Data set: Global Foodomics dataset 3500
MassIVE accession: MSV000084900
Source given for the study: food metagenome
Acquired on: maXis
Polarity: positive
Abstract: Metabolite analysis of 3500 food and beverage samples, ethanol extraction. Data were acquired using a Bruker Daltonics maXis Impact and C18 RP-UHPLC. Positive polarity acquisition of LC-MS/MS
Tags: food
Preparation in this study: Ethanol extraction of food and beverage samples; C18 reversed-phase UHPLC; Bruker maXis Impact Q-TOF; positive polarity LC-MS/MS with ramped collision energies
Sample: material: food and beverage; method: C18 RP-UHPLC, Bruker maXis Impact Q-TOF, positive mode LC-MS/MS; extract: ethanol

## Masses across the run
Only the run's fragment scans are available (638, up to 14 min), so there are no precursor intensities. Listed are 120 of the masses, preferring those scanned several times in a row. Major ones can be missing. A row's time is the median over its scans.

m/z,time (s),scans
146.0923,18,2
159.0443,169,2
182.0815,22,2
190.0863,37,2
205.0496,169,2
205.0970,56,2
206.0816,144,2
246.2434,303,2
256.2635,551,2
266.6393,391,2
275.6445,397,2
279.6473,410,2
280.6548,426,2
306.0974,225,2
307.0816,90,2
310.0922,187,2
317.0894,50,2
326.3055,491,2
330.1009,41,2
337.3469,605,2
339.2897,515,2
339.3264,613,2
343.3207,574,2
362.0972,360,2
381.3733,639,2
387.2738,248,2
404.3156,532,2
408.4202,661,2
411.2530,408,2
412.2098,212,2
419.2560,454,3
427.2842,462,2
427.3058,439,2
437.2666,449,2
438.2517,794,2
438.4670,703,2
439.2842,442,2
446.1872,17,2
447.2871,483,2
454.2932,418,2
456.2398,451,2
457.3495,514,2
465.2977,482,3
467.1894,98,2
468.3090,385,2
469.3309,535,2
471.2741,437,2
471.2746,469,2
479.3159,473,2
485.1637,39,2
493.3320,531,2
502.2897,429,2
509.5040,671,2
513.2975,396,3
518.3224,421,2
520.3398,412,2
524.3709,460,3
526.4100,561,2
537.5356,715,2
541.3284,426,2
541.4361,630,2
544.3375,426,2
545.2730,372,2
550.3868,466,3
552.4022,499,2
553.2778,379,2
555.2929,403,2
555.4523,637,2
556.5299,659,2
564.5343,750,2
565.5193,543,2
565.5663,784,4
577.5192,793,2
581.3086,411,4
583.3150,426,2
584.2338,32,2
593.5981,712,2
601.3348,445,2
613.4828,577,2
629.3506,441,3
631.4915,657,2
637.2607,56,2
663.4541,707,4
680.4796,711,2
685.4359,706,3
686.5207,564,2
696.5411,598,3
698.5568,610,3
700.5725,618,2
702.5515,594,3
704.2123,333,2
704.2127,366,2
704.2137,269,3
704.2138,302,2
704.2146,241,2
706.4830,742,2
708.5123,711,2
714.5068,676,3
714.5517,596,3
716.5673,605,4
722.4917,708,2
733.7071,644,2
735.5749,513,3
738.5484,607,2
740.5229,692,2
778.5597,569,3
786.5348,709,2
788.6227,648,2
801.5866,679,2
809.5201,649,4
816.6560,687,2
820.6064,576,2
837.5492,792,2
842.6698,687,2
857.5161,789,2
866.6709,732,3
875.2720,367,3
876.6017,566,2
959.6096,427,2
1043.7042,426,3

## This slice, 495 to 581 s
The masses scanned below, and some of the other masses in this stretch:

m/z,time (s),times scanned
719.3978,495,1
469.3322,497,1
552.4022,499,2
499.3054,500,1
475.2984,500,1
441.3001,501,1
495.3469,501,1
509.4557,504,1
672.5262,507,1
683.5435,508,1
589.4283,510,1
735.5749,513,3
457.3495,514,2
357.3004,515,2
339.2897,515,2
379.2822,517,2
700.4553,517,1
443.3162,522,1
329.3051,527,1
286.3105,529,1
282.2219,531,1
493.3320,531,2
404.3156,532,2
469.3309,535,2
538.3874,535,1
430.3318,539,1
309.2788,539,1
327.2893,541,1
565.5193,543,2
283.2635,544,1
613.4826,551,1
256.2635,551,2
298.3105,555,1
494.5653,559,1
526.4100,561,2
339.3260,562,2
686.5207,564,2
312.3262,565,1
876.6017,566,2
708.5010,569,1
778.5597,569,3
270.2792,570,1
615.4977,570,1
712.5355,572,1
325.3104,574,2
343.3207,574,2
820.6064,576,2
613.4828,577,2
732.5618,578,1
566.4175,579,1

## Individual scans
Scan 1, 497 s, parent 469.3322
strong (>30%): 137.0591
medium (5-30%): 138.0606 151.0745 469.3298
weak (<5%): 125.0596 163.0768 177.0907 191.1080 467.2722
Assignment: Tentatively the lipid FA 18:2 amide of tryptophan (C29H42N2O3, [M+H]+). What was isolated is the M+2 isotope of that ion.

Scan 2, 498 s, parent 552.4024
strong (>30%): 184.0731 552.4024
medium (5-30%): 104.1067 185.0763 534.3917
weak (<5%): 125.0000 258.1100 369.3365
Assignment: Fragments are those of a lysophosphatidylcholine. Mass fits LPC 20:0, C28H58NO7P, as [M+H]+.
Fragment ions:
m/z 104.1067 C5H14NO+
m/z 125.0000 C2H6O4P+
m/z 184.0731 C5H15NO4P+
m/z 369.3365 C23H45O3+
m/z 534.3917 C28H57NO6P+
m/z 552.4024 precursor

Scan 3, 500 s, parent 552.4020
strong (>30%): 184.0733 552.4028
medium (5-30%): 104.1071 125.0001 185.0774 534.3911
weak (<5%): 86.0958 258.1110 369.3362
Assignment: Fragments are those of a lysophosphatidylcholine. Mass fits LPC 20:0, C28H58NO7P, as [M+H]+. The spectrum gives chain length, not branching or attachment site.
Fragment ions:
m/z 104.1071 C5H14NO+
m/z 125.0001 C2H6O4P+
m/z 184.0733 C5H15NO4P+
m/z 258.1110 C8H21NO6P+
m/z 369.3362 C23H45O3+
m/z 534.3911 C28H57NO6P+
m/z 552.4028 precursor

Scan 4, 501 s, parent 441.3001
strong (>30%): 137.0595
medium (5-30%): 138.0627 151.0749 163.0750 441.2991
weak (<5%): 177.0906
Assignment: Ion formula C28H41O4+; adduct and structure open. Likely class: Phenols.
Fragment ions:
m/z 137.0595 C8H9O2+
m/z 151.0749 C9H11O2+
m/z 163.0750 C10H11O2+
m/z 441.2991 precursor

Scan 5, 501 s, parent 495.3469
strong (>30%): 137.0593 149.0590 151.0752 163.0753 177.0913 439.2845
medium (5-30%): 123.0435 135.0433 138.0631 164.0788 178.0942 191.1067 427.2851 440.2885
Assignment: Ion formula C32H47O4+; adduct and structure open.
Fragment ions:
m/z 123.0435 C7H7O2+
m/z 135.0433 C8H7O2+
m/z 137.0593 C8H9O2+
m/z 149.0590 C9H9O2+
m/z 151.0752 C9H11O2+
m/z 163.0753 C10H11O2+
m/z 177.0913 C11H13O2+
m/z 191.1067 C12H15O2+
m/z 427.2851 C27H39O4+
m/z 439.2845 C28H39O4+

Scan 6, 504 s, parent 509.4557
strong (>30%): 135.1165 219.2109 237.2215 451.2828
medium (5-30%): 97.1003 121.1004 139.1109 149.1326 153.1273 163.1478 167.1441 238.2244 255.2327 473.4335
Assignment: Ion formula C32H61O4+; adduct and structure open. Likely class: Fatty Acyls.
Fragment ions:
m/z 97.1003 C7H13+
m/z 121.1004 C9H13+
m/z 135.1165 C10H15+
m/z 139.1109 C9H15O+
m/z 149.1326 C11H17+
m/z 153.1273 C10H17O+
m/z 163.1478 C12H19+
m/z 219.2109 C16H27+
m/z 237.2215 C16H29O+
m/z 255.2327 C16H31O2+
m/z 473.4335 C32H57O2+

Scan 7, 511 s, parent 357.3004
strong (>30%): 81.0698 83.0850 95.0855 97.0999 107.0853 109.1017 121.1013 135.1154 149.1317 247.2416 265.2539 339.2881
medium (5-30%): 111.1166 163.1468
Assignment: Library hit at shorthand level: MG 18:1 | C21H40O4 | [M+H]+. Compound class: monoacylglycerol.
Fragment ions:
m/z 81.0698 C6H9+
m/z 83.0850 C6H11+
m/z 95.0855 C7H11+
m/z 107.0853 C8H11+
m/z 109.1017 C8H13+
m/z 111.1166 C8H15+
m/z 121.1013 C9H13+
m/z 149.1317 C11H17+
m/z 247.2416 C18H31+
m/z 339.2881 C21H39O3+

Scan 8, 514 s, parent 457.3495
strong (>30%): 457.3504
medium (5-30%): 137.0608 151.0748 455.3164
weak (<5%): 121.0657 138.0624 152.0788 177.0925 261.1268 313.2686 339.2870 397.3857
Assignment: Best ion formula, uncertain: C24H50NaO6+. Another ion of the same compound would help confirm this.

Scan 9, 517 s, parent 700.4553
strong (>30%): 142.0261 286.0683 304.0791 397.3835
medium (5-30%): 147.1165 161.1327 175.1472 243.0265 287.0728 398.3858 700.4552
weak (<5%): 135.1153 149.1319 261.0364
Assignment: Likely formula C37H66NO9P ([M+H]+, ion C37H67NO9P+). Likely class: Steroids and steroid derivatives.
Possible structures for C37H66NO9P [M+H]+ (probability):
CCC(CCC(C)C1CCC2C3CC=C4CC(OC5OC(COP(=O)(O)OCCN)C(O)C(O)C5O)CCC4(C)C3CCC12C)C(C)C (in silico): 0.23
not listed: 0.77
Fragment ions:
m/z 142.0261 C2H9NO4P+
m/z 147.1165 C11H15+
m/z 149.1319 C11H17+
m/z 161.1327 C12H17+
m/z 175.1472 C13H19+
m/z 243.0265 C6H12O8P+
m/z 261.0364 C6H14O9P+
m/z 286.0683 C8H17NO8P+
m/z 304.0791 C8H19NO9P+
m/z 397.3835 C29H49+
m/z 700.4552 precursor

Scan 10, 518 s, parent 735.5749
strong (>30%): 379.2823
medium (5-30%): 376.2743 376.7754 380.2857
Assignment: Elutes with scan 7, and together they fit one molecule, C21H40O4, as [M+H]+ there and [2M+Na]+ here. That would make the ion C42H80NaO8+.

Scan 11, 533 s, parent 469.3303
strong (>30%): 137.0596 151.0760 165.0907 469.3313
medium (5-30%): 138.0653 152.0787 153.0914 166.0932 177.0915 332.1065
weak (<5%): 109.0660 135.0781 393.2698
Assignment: Tentatively COc1cc(O)cc(CCCCCCCC=CCCCCCCCc2cc(O)cc(OC)c2)c1 or a related isomer (C30H44O4, [M+H]+). Likely class: Phenols.
Possible structures for C30H44O4 [M+H]+ (probability):
COc1cc(O)cc(CCCCCCCC=CCCCCCCCc2cc(O)cc(OC)c2)c1: 0.34
Cc1c(O)cc(CCCCCCCC=CCCCCCCCc2cc(O)c(C)c(O)c2)cc1O: 0.07
COc1cc(O)cc(CCCCCCCC=CCCCCCCCc2cc(O)c(C)c(O)c2)c1: 0.05
not listed: 0.54
Fragment ions:
m/z 137.0596 C8H9O2+
m/z 151.0760 C9H11O2+
m/z 153.0914 C9H13O2+
m/z 165.0907 C10H13O2+
m/z 177.0915 C11H13O2+
m/z 469.3313 precursor

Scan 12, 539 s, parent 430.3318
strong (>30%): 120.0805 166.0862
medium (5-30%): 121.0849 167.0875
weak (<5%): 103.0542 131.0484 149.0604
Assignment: Likely formula C27H43NO3 ([M+H]+, ion C27H44NO3+). Likely class: Carboxylic acids and derivatives.
Fragment ions:
m/z 120.0805 C8H10N+
m/z 166.0862 C9H12NO2+

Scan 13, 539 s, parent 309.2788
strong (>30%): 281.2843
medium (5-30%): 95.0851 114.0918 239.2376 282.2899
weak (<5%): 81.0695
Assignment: Best ion formula, uncertain: C20H37O2+.
Fragment ions:
m/z 81.0695 C6H9+
m/z 95.0851 C7H11+
m/z 239.2376 C16H31O+
m/z 281.2843 C19H37O+

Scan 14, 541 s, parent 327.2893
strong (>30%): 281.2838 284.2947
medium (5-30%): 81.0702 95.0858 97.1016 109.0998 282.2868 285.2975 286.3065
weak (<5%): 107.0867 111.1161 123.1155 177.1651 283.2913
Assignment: Best ion formula, uncertain: C20H39O3+. Much of the strong signal is not assigned to this ion.

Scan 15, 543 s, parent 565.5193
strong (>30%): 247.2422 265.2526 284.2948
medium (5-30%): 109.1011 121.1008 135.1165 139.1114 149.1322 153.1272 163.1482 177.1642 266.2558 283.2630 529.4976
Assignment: Ion formula C36H69O4+; adduct and structure open. Likely class: Fatty Acyls.
Fragment ions:
m/z 109.1011 C8H13+
m/z 121.1008 C9H13+
m/z 135.1165 C10H15+
m/z 139.1114 C9H15O+
m/z 149.1322 C11H17+
m/z 153.1272 C10H17O+
m/z 163.1482 C12H19+
m/z 177.1642 C13H21+
m/z 247.2422 C18H31+
m/z 265.2526 C18H33O+
m/z 283.2630 C18H35O2+
m/z 529.4976 C36H65O2+

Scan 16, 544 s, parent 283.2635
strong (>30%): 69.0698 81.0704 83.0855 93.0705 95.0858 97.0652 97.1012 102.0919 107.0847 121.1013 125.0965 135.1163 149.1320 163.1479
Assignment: Ion formula C18H35O2+; adduct and structure open.
Fragment ions:
m/z 69.0698 C5H9+
m/z 81.0704 C6H9+
m/z 83.0855 C6H11+
m/z 93.0705 C7H9+
m/z 95.0858 C7H11+
m/z 97.0652 C6H9O+
m/z 97.1012 C7H13+
m/z 107.0847 C8H11+
m/z 121.1013 C9H13+
m/z 125.0965 C8H13O+
m/z 135.1163 C10H15+
m/z 149.1320 C11H17+

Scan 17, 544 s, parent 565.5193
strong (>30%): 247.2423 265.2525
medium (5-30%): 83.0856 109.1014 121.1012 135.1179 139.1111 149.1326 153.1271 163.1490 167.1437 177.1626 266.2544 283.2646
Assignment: Ion formula C36H69O4+; adduct and structure open. Likely class: Fatty Acyls.
Fragment ions:
m/z 83.0856 C6H11+
m/z 109.1014 C8H13+
m/z 121.1012 C9H13+
m/z 139.1111 C9H15O+
m/z 149.1326 C11H17+
m/z 153.1271 C10H17O+
m/z 163.1490 C12H19+
m/z 167.1437 C11H19O+
m/z 247.2423 C18H31+
m/z 265.2525 C18H33O+

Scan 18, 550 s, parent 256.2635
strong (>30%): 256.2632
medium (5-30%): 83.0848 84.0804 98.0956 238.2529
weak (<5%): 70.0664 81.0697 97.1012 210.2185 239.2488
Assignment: Likely formula C16H33NO ([M+H]+, ion C16H34NO+).
Fragment ions:
m/z 81.0697 C6H9+
m/z 83.0848 C6H11+
m/z 84.0804 C5H10N+
m/z 97.1012 C7H13+
m/z 98.0956 C6H12N+
m/z 238.2529 C16H32N+
m/z 256.2632 precursor

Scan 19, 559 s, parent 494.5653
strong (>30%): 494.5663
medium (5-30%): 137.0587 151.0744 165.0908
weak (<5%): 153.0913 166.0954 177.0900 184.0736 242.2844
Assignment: Best ion formula, uncertain: C34H72N+. This scan alone may not settle the call.

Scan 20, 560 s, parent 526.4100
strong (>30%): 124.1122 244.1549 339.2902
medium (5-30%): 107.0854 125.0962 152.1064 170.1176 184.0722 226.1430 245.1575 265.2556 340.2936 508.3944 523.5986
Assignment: Likely formula C30H55NO6 ([M+H]+, ion C30H56NO6+).
Fragment ions:
m/z 107.0854 C8H11+
m/z 124.1122 C8H14N+
m/z 125.0962 C8H13O+
m/z 152.1064 C9H14NO+
m/z 170.1176 C9H16NO2+
m/z 226.1430 C12H20NO3+
m/z 244.1549 C12H22NO4+
m/z 339.2902 C21H39O3+

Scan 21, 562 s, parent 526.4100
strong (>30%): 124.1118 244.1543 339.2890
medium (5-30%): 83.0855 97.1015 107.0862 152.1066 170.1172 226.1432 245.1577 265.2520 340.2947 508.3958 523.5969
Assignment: Likely formula C30H55NO6 ([M+H]+, ion C30H56NO6+).
Fragment ions:
m/z 83.0855 C6H11+
m/z 97.1015 C7H13+
m/z 107.0862 C8H11+
m/z 124.1118 C8H14N+
m/z 152.1066 C9H14NO+
m/z 170.1172 C9H16NO2+
m/z 226.1432 C12H20NO3+
m/z 244.1543 C12H22NO4+
m/z 265.2520 C18H33O+
m/z 339.2890 C21H39O3+

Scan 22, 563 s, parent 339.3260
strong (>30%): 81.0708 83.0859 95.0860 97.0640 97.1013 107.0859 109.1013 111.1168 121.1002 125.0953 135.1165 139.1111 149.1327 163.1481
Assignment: Likely formula C22H42O2 ([M+H]+, ion C22H43O2+).
Fragment ions:
m/z 81.0708 C6H9+
m/z 83.0859 C6H11+
m/z 95.0860 C7H11+
m/z 97.0640 C6H9O+
m/z 97.1013 C7H13+
m/z 107.0859 C8H11+
m/z 109.1013 C8H13+
m/z 111.1168 C8H15+
m/z 121.1002 C9H13+
m/z 125.0953 C8H13O+
m/z 135.1165 C10H15+
m/z 139.1111 C9H15O+
m/z 149.1327 C11H17+
m/z 163.1481 C12H19+

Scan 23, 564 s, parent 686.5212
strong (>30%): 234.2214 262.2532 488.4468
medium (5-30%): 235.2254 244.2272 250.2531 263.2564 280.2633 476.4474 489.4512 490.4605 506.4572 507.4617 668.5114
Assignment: Tentatively the lipid HexCer 32:2;O3 (C38H71NO9, [M+H]+).
Fragment ions:
m/z 234.2214 C16H28N+
m/z 244.2272 C14H30NO2+
m/z 250.2531 C17H32N+
m/z 262.2532 C18H32N+
m/z 280.2633 C18H34NO+
m/z 476.4474 C31H58NO2+
m/z 488.4468 C32H58NO2+
m/z 490.4605 C32H60NO2+
m/z 506.4572 C32H60NO3+
m/z 668.5114 C38H70NO8+

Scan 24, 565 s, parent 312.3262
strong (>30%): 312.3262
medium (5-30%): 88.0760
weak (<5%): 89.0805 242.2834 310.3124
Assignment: Likely formula C20H41NO ([M+H]+, ion C20H42NO+).
Possible structures for C20H41NO [M+H]+ (probability):
N-hexadecylbutanamide, CCCCCCCCCCCCCCCCNC(=O)CCC: 0.07
N-hexadecyl-2-methylpropanamide, CCCCCCCCCCCCCCCCNC(=O)C(C)C: 0.05
not listed: 0.88
Fragment ions:
m/z 88.0760 C4H10NO+
m/z 242.2834 C16H36N+
m/z 312.3262 precursor

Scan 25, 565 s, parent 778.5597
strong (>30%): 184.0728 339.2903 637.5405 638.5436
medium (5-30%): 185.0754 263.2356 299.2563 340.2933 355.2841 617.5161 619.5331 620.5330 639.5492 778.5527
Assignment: Ion formula C41H81NO10P+; adduct and structure open. Likely class: Glycerophospholipids.
Fragment ions:
m/z 184.0728 C5H15NO4P+
m/z 263.2356 C18H31O+
m/z 339.2903 C21H39O3+
m/z 355.2841 C21H39O4+
m/z 617.5161 C39H69O5+
m/z 637.5405 C39H73O6+
m/z 778.5527 precursor

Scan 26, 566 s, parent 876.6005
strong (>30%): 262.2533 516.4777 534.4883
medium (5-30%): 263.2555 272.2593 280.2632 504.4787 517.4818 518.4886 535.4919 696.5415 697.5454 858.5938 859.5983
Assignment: Tentatively the lipid Hex2Cer 34:2;O3 (C46H85NO14, [M+H]+).
Fragment ions:
m/z 262.2533 C18H32N+
m/z 272.2593 C16H34NO2+
m/z 280.2632 C18H34NO+
m/z 504.4787 C33H62NO2+
m/z 516.4777 C34H62NO2+
m/z 534.4883 C34H64NO3+
m/z 696.5415 C40H74NO8+
m/z 858.5938 C46H84NO13+
m/z 859.5983 C46H85NO13+•

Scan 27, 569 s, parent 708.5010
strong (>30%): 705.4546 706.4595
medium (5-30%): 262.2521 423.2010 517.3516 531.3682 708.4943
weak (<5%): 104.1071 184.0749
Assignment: Elutes with scan 23, and together they fit one molecule, C38H71NO9, as [M+H]+ there and [M+Na]+ here. That would make the ion C38H71NNaO9+.

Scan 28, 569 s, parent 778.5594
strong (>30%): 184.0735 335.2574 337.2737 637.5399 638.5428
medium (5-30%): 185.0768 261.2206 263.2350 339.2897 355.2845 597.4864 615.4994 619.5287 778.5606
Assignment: Ion formula C41H81NO10P+; adduct and structure open. Likely class: Glycerophospholipids.
Fragment ions:
m/z 184.0735 C5H15NO4P+
m/z 261.2206 C18H29O+
m/z 335.2574 C21H35O3+
m/z 337.2737 C21H37O3+
m/z 339.2897 C21H39O3+
m/z 355.2845 C21H39O4+
m/z 615.4994 C39H67O5+
m/z 619.5287 C39H71O5+
m/z 637.5399 C39H73O6+
m/z 778.5606 precursor

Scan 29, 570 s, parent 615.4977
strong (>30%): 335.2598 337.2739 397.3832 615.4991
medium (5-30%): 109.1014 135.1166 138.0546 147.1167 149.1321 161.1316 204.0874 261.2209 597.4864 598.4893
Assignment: Best ion formula, uncertain: C39H67O5+.
Fragment ions:
m/z 109.1014 C8H13+
m/z 135.1166 C10H15+
m/z 147.1167 C11H15+
m/z 149.1321 C11H17+
m/z 161.1316 C12H17+
m/z 261.2209 C18H29O+
m/z 337.2739 C21H37O3+
m/z 397.3832 C29H49+
m/z 597.4864 C39H65O4+
m/z 615.4991 precursor

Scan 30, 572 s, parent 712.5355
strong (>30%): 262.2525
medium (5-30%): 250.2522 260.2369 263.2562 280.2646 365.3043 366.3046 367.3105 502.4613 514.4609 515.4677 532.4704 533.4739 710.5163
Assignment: Likely formula C40H73NO9 ([M+H]+, ion C40H74NO9+). Likely class: Sphingolipids.
Fragment ions:
m/z 250.2522 C17H32N+
m/z 260.2369 C18H30N+
m/z 262.2525 C18H32N+
m/z 280.2646 C18H34NO+
m/z 365.3043 C23H41O3+
m/z 502.4613 C33H60NO2+
m/z 514.4609 C34H60NO2+
m/z 515.4677 C31H63O5+
m/z 532.4704 C34H62NO3+

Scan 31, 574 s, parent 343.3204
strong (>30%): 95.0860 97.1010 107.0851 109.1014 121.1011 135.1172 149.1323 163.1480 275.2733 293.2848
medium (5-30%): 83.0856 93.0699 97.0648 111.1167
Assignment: Level 3: related to the [M+H]+ ion of Methyl 12-hydroxyoctadecanoate, CCCCCCC(O)CCCCCCCCCCC(=O)OC, with +C2H4 (+28.0313 Da). Ion C21H43O3+, neutral C21H42O3. Most simply C2H4 more (chain two carbons longer, or two methyls), position undetermined. The scaffold is a hypothesis.
Fragment ions:
m/z 83.0856 C6H11+
m/z 93.0699 C7H9+
m/z 95.0860 C7H11+
m/z 97.0648 C6H9O+
m/z 97.1010 C7H13+
m/z 107.0851 C8H11+
m/z 109.1014 C8H13+
m/z 111.1167 C8H15+
m/z 121.1011 C9H13+
m/z 135.1172 C10H15+
m/z 149.1323 C11H17+
m/z 163.1480 C12H19+
m/z 275.2733 C20H35+
m/z 293.2848 C20H37O+

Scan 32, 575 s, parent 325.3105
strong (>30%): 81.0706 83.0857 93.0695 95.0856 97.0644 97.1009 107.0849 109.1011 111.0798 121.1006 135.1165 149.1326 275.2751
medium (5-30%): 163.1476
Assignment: Elutes with scan 31, and the two masses fit one molecule, C21H42O3, as [M+H]+ there and [M+H-H2O]+ here. That would make the ion C21H41O2+.
Fragment ions:
m/z 81.0706 C6H9+
m/z 83.0857 C6H11+
m/z 93.0695 C7H9+
m/z 95.0856 C7H11+
m/z 97.0644 C6H9O+
m/z 97.1009 C7H13+
m/z 107.0849 C8H11+
m/z 109.1011 C8H13+
m/z 111.0798 C7H11O+
m/z 121.1006 C9H13+
m/z 135.1165 C10H15+
m/z 149.1326 C11H17+
m/z 163.1476 C12H19+

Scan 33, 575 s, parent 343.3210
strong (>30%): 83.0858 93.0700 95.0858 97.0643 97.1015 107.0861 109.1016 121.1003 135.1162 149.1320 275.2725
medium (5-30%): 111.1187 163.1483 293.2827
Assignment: Likely formula C21H42O3 ([M+H]+, ion C21H43O3+). Likely class: Fatty Acyls.
Possible structures for C21H42O3 [M+H]+ (probability):
Methyl 20-hydroxyeicosanoate, COC(=O)CCCCCCCCCCCCCCCCCCCO: 0.29
methyl 11-hydroxyicosanoate, CCCCCCCCCC(O)CCCCCCCCCC(=O)OC: 0.05
methyl 12-hydroxyicosanoate, CCCCCCCCC(O)CCCCCCCCCCC(=O)OC: 0.04
methyl 13-hydroxyicosanoate, CCCCCCCC(O)CCCCCCCCCCCC(=O)OC: 0.03
methyl 14-hydroxyicosanoate, CCCCCCC(O)CCCCCCCCCCCCC(=O)OC: 0.03
not listed: 0.56
Fragment ions:
m/z 83.0858 C6H11+
m/z 93.0700 C7H9+
m/z 95.0858 C7H11+
m/z 97.0643 C6H9O+
m/z 97.1015 C7H13+
m/z 107.0861 C8H11+
m/z 109.1016 C8H13+
m/z 121.1003 C9H13+
m/z 135.1162 C10H15+
m/z 149.1320 C11H17+
m/z 163.1483 C12H19+
m/z 275.2725 C20H35+
m/z 293.2827 C20H37O+

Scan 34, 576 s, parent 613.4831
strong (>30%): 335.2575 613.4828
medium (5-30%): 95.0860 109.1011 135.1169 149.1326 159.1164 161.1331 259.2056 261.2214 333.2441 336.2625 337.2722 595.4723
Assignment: Likely formula C39H64O5 ([M+H]+, ion C39H65O5+). Likely class: Glycerolipids.
Fragment ions:
m/z 95.0860 C7H11+
m/z 109.1011 C8H13+
m/z 135.1169 C10H15+
m/z 149.1326 C11H17+
m/z 159.1164 C12H15+
m/z 161.1331 C12H17+
m/z 259.2056 C18H27O+
m/z 261.2214 C18H29O+
m/z 335.2575 C21H35O3+
m/z 337.2722 C21H37O3+
m/z 595.4723 C39H63O4+
m/z 613.4828 precursor

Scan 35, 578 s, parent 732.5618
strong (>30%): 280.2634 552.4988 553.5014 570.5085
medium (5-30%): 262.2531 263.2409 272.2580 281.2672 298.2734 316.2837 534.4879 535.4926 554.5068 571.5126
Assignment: Likely formula C40H77NO10 ([M+H]+, ion C40H78NO10+). Likely class: Sphingolipids.
Fragment ions:
m/z 262.2531 C18H32N+
m/z 272.2580 C16H34NO2+
m/z 280.2634 C18H34NO+
m/z 298.2734 C18H36NO2+
m/z 316.2837 C18H38NO3+
m/z 534.4879 C34H64NO3+
m/z 552.4988 C34H66NO4+
m/z 570.5085 C34H68NO5+

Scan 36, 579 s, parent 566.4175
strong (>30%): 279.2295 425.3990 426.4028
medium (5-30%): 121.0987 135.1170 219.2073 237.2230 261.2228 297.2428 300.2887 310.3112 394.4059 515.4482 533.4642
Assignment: LPE 24:0, C29H60NO7P, [M+H]+; lysophosphatidylethanolamine by its class-specific fragments.
Fragment ions:
m/z 135.1170 C10H15+
m/z 297.2428 C18H33O3+
m/z 300.2887 C18H38NO2+
m/z 310.3112 C20H40NO+
m/z 394.4059 C26H52NO+
m/z 425.3990 C27H53O3+

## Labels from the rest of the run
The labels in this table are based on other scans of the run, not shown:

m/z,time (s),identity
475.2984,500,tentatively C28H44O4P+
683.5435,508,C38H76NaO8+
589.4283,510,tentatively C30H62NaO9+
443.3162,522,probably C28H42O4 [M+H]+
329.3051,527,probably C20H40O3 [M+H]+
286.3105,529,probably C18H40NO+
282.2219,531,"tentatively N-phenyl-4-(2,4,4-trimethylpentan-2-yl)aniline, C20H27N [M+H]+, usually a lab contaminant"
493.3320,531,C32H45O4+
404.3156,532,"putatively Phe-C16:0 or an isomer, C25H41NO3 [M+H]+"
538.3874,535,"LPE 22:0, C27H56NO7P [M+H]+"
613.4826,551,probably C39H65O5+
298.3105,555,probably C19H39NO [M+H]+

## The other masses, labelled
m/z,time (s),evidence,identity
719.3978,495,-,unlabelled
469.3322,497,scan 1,perhaps an isotope peak of C29H43N2O3+
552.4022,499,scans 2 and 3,"LPC 20:0, C28H58NO7P [M+H]+"
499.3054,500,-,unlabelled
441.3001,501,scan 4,C28H41O4+
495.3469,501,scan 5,C32H47O4+
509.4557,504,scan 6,C32H61O4+
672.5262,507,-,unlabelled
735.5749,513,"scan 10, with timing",probably [2M+Na]+ of the molecule that gives 357.3004 (putatively MG 18:1)
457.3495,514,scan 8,tentatively C24H50NaO6+
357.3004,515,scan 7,"putatively MG 18:1, C21H40O4 [M+H]+"
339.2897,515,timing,probably [M+H-H2O]+ of the molecule that gives 357.3004 (putatively MG 18:1)
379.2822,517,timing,probably [M+Na]+ of the molecule that gives 357.3004 (putatively MG 18:1)
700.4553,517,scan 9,probably C37H66NO9P [M+H]+
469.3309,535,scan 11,"tentatively COc1cc(O)cc(CCCCCCCC=CCCCCCCCc2cc(O)cc(OC)c2)c1 or an isomer, C30H44O4 [M+H]+"
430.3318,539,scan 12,probably C27H43NO3 [M+H]+
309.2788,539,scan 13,tentatively C20H37O2+
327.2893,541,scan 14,tentatively C20H39O3+ (the spectrum may be mixed)
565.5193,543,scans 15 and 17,C36H69O4+
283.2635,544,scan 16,C18H35O2+
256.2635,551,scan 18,probably C16H33NO [M+H]+
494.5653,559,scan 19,tentatively C34H72N+
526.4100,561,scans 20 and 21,probably C30H55NO6 [M+H]+
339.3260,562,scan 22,probably C22H42O2 [M+H]+
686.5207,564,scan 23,"tentatively HexCer 32:2;O3, C38H71NO9 [M+H]+"
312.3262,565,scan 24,probably C20H41NO [M+H]+
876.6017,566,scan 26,"tentatively Hex2Cer 34:2;O3, C46H85NO14 [M+H]+"
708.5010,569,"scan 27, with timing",probably [M+Na]+ of the molecule that gives 686.5207 (tentatively HexCer 32:2;O3)
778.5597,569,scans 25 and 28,C41H81NO10P+
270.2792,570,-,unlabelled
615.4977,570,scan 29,tentatively C39H67O5+
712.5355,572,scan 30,probably C40H73NO9 [M+H]+
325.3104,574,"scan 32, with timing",probably [M+H-H2O]+ of the molecule that gives 343.3207 (C21H42O3)
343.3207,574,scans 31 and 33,probably C21H42O3 [M+H]+
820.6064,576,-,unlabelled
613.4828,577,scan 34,probably C39H64O5 [M+H]+
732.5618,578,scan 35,probably C40H77NO10 [M+H]+
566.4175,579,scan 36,"LPE 24:0, C29H60NO7P [M+H]+"

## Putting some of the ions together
- At 515 s, 4 masses probably come from one molecule, putatively MG 18:1 (C21H40O4): 357.3004 [M+H]+, 379.2822 [M+Na]+, 339.2897 [M+H-H2O]+ and 735.5749 [2M+Na]+.
- At 564 s, 2 masses probably come from one molecule, tentatively HexCer 32:2;O3 (C38H71NO9): 686.5207 [M+H]+ and 708.5010 [M+Na]+.
- At 574 s, 2 masses probably come from one molecule, C21H42O3: 343.3207 [M+H]+ and 325.3104 [M+H-H2O]+.